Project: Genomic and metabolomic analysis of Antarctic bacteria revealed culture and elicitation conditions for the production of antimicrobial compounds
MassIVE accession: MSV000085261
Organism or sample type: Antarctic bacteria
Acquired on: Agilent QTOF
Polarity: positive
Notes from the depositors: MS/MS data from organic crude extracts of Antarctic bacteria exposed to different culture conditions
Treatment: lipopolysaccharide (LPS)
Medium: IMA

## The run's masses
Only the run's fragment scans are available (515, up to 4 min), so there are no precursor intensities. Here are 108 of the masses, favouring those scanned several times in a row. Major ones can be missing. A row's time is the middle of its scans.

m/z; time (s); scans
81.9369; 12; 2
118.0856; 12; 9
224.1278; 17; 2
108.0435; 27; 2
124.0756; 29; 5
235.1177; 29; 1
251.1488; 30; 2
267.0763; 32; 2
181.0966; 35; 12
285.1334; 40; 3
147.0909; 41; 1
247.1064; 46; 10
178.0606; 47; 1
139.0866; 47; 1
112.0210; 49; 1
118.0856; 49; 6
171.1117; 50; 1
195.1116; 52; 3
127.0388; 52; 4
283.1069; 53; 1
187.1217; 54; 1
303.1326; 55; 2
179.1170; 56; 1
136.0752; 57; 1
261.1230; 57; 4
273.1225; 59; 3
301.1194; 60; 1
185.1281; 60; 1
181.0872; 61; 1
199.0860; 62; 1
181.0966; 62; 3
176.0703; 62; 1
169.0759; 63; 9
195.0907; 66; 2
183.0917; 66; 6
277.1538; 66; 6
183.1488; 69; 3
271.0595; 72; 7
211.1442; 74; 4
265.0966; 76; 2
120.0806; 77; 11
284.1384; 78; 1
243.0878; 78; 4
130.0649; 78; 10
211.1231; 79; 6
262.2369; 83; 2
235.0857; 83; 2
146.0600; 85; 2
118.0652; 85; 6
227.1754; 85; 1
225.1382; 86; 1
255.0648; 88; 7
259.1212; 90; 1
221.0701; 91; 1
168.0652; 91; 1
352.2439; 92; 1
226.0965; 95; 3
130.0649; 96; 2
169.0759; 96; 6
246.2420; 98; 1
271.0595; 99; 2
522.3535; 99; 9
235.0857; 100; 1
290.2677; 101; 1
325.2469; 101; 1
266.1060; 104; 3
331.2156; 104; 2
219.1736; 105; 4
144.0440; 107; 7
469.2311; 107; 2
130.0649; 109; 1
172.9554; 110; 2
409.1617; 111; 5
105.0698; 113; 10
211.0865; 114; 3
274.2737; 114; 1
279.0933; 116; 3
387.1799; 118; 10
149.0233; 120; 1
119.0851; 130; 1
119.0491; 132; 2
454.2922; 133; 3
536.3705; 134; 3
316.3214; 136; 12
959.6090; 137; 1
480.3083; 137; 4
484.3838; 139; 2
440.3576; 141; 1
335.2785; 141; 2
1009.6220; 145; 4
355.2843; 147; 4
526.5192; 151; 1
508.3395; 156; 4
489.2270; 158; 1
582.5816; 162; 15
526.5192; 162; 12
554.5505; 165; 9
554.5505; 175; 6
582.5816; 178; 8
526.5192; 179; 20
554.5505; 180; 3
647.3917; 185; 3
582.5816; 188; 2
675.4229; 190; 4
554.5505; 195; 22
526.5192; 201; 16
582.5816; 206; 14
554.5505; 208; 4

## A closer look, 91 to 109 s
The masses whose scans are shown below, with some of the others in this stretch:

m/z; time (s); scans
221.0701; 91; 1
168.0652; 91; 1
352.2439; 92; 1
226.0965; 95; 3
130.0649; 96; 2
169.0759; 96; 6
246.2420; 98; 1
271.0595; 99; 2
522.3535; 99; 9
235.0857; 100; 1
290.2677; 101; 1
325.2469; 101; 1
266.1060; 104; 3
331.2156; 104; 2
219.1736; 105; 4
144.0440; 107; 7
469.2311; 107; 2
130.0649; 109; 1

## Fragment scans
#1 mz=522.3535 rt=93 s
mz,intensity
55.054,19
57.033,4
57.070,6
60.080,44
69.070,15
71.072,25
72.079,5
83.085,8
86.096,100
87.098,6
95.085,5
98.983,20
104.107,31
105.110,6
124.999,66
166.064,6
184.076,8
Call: Composition C26H53NO7P+; not identified further.
Peaks:
  184.076 C12H10NO+
  124.999 C2H6O4P+
  104.107 C5H14NO+
  98.983 H4O4P+
  95.085 C7H11+
  86.096 C5H12N+
  83.085 C6H11+
  69.070 C5H9+
  60.080 C3H10N+
  57.070 C4H9+
  57.033 C3H5O+
  55.054 C4H7+

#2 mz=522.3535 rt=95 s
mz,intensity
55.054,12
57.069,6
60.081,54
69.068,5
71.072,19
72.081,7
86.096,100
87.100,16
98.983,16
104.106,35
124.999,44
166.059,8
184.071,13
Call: C26H53NO7P, [M]+: LPC 18:1 or an isomer (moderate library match). Double-bond position and branching are not determined.
Peaks:
  184.071 C5H15NO4P+
  124.999 C2H6O4P+
  104.106 C5H14NO+
  98.983 H4O4P+
  86.096 C5H12N+
  69.068 C5H9+
  60.081 C3H10N+
  57.069 C4H9+
  55.054 C4H7+

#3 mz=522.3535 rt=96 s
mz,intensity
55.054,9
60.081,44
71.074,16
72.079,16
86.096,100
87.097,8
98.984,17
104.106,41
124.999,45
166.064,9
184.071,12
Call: [M]+ of C26H53NO7P. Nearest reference: LPC 18:1; the fit is partial.
Peaks:
  184.071 C5H15NO4P+
  124.999 C2H6O4P+
  104.106 C5H14NO+
  98.984 H4O4P+
  86.096 C5H12N+
  60.081 C3H10N+
  55.054 C4H7+

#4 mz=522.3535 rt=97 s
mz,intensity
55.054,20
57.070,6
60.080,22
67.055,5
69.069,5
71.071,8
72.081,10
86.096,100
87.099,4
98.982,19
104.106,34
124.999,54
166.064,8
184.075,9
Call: Composition C26H53NO7P+; not identified further.
Peaks:
  166.064 C12H8N+
  124.999 C2H6O4P+
  104.106 C5H14NO+
  98.982 H4O4P+
  86.096 C5H12N+
  72.081 C4H10N+
  69.069 C5H9+
  67.055 C5H7+
  60.080 C3H10N+
  57.070 C4H9+
  55.054 C4H7+

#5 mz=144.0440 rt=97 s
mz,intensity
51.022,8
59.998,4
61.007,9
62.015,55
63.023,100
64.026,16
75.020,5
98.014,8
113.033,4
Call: Composition C9H6NO+; not identified further.
Peaks:
  63.023 C5H3+ loss of C4H3NO
  51.022 C4H3+ loss of C5H3NO

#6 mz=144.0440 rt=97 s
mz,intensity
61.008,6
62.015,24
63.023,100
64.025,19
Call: Composition C9H6NO+; not identified further.
Peaks:
  63.023 C5H3+ loss of C4H3NO

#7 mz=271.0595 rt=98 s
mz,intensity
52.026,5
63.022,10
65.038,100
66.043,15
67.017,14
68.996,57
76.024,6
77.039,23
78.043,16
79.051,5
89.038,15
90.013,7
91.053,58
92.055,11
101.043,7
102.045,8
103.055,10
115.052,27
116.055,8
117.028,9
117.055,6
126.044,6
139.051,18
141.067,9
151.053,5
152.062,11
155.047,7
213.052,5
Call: Composition C15H11O5+; not identified further.
Peaks:
  213.052 C13H9O3+ loss of C2H2O2
  155.047 C11H7O+
  151.053 C12H7+
  115.052 C9H7+
  103.055 C8H7+
  91.053 C7H7+
  89.038 C7H5+
  77.039 C6H5+
  68.996 C3HO2+
  67.017 C4H3O+
  65.038 C5H5+
  63.022 C5H3+

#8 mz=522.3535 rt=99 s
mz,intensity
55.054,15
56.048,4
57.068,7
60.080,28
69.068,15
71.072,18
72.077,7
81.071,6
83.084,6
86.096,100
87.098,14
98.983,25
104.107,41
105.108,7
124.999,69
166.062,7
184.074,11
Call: C26H53NO7P, [M]+: LPC 18:1 or an isomer (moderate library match).
Peaks:
  166.062 C5H13NO3P+
  124.999 C2H6O4P+
  104.107 C5H14NO+
  98.983 H4O4P+
  86.096 C5H12N+
  83.084 C6H11+
  81.071 C6H9+
  69.068 C5H9+
  60.080 C3H10N+
  56.048 C3H6N+
  55.054 C4H7+

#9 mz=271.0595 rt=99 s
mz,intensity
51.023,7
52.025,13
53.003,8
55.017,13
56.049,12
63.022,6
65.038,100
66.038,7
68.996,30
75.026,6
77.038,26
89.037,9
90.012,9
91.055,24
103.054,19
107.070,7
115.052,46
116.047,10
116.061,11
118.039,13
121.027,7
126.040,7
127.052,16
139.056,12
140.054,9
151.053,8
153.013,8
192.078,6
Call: Composition C15H11O5+; not identified further.
Peaks:
  151.053 C12H7+
  121.027 C7H5O2+
  115.052 C9H7+
  103.054 C8H7+
  91.055 C7H7+
  89.037 C7H5+
  77.038 C6H5+
  68.996 C3HO2+
  65.038 C5H5+
  63.022 C5H3+
  55.017 C3H3O+
  53.003 C3HO+
  51.023 C4H3+

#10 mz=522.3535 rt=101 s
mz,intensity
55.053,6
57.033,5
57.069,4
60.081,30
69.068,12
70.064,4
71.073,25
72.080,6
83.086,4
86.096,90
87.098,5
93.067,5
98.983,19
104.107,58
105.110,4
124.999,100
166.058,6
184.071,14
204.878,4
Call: Tentative: LPC 18:1 (C26H53NO7P, [M]+). The chain is known only by its carbons and double bonds.
Peaks:
  124.999 C2H6O4P+
  104.107 C5H14NO+
  98.983 H4O4P+
  86.096 C5H12N+
  83.086 C6H11+
  70.064 C4H8N+
  69.068 C5H9+
  60.081 C3H10N+
  57.069 C4H9+
  57.033 C3H5O+
  55.053 C4H7+

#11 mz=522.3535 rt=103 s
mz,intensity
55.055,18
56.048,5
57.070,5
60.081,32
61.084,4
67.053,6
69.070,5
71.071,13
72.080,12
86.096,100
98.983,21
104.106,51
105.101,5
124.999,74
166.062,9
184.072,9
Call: Composition C26H53NO7P+; not identified further.
Peaks:
  184.072 C5H15NO4P+
  166.062 C5H13NO3P+
  124.999 C2H6O4P+
  104.106 C5H14NO+
  98.983 H4O4P+
  86.096 C5H12N+
  72.080 C4H10N+
  69.070 C5H9+
  67.053 C5H7+
  60.081 C3H10N+
  57.070 C4H9+
  55.055 C4H7+

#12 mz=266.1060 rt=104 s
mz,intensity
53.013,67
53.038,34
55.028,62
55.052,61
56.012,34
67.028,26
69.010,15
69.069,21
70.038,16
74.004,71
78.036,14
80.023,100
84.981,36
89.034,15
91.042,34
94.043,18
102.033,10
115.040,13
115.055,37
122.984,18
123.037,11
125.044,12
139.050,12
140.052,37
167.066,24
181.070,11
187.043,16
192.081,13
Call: Small ions: 115.055 C9H7+, 80.023 C3H2N3+, 70.038 C2H4N3+, 69.069 C5H9+, 67.028 C3H3N2+, 56.012 C2H2NO+, 55.028 C2H3N2+, 53.013 C2HN2+.

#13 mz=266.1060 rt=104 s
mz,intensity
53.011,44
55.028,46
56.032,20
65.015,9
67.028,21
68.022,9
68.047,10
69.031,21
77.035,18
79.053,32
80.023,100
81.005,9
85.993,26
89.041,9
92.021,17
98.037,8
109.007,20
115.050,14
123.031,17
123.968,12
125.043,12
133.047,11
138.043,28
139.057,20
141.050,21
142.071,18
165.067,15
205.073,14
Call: Small ions: 67.028 C3H3N2+, 55.028 C2H3N2+.

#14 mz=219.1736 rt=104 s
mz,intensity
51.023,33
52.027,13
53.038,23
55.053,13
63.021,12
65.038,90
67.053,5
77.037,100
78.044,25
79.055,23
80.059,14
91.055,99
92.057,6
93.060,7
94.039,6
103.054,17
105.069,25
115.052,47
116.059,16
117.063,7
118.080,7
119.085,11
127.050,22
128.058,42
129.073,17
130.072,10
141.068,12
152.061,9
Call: Composition C15H23O+; not identified further.
Peaks:
  119.085 C9H11+
  115.052 C9H7+
  105.069 C8H9+
  103.054 C8H7+
  91.055 C7H7+
  79.055 C6H7+
  77.037 C6H5+
  67.053 C5H7+
  65.038 C5H5+
  63.021 C5H3+
  55.053 C4H7+
  53.038 C4H5+
  51.023 C4H3+

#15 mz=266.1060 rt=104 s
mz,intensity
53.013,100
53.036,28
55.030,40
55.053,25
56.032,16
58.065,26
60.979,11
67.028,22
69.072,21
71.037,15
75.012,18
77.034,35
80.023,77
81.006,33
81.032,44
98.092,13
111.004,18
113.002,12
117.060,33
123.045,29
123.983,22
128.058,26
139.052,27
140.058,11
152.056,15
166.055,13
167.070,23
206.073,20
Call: Small ions: 67.028 C3H3N2+, 58.065 C3H8N+, 55.053 C4H7+, 55.030 C2H3N2+, 53.013 C2HN2+.

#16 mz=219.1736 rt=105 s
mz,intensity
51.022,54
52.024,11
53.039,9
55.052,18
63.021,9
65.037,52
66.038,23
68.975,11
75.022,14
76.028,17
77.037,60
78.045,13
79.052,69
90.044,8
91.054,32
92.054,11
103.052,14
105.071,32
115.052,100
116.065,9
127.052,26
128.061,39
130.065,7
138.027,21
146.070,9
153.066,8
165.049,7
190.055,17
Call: C15H23O+; most likely C15H22O as [M+H]+. No structure assigned.
Peaks:
  115.052 C9H7+
  105.071 C8H9+
  91.054 C7H7+
  77.037 C6H5+
  63.021 C5H3+
  55.052 C4H7+
  53.039 C4H5+
  51.022 C4H3+

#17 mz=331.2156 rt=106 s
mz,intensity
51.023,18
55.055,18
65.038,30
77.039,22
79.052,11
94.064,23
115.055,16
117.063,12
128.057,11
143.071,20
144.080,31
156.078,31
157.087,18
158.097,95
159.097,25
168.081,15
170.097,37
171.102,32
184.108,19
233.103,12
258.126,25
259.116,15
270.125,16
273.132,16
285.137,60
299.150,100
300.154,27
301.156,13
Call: Tentative composition C23H27N2+. Much of the strong signal is not assigned to this ion.

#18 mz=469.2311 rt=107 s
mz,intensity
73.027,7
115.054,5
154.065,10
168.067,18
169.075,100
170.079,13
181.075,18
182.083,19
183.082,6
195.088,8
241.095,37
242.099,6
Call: Small ions: 115.054 C9H7+, 73.027 C3H5O2+.

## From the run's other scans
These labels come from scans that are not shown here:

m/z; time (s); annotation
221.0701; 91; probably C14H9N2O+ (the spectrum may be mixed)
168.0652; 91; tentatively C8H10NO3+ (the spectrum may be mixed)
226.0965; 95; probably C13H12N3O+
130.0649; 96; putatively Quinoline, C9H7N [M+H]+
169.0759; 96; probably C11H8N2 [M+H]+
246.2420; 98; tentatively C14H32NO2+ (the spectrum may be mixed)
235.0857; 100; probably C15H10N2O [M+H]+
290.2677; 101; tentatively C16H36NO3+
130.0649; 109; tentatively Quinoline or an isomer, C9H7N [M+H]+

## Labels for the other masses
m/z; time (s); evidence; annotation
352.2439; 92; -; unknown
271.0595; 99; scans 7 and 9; C15H11O5+
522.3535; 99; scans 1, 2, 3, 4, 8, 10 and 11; tentatively LPC 18:1 or an isomer, C26H53NO7P [M]+
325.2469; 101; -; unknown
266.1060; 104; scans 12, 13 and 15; unknown
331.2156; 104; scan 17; tentatively C23H27N2+ (the spectrum may be mixed)
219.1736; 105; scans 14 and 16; probably C15H22O [M+H]+
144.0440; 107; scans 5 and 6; C9H6NO+
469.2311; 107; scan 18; unknown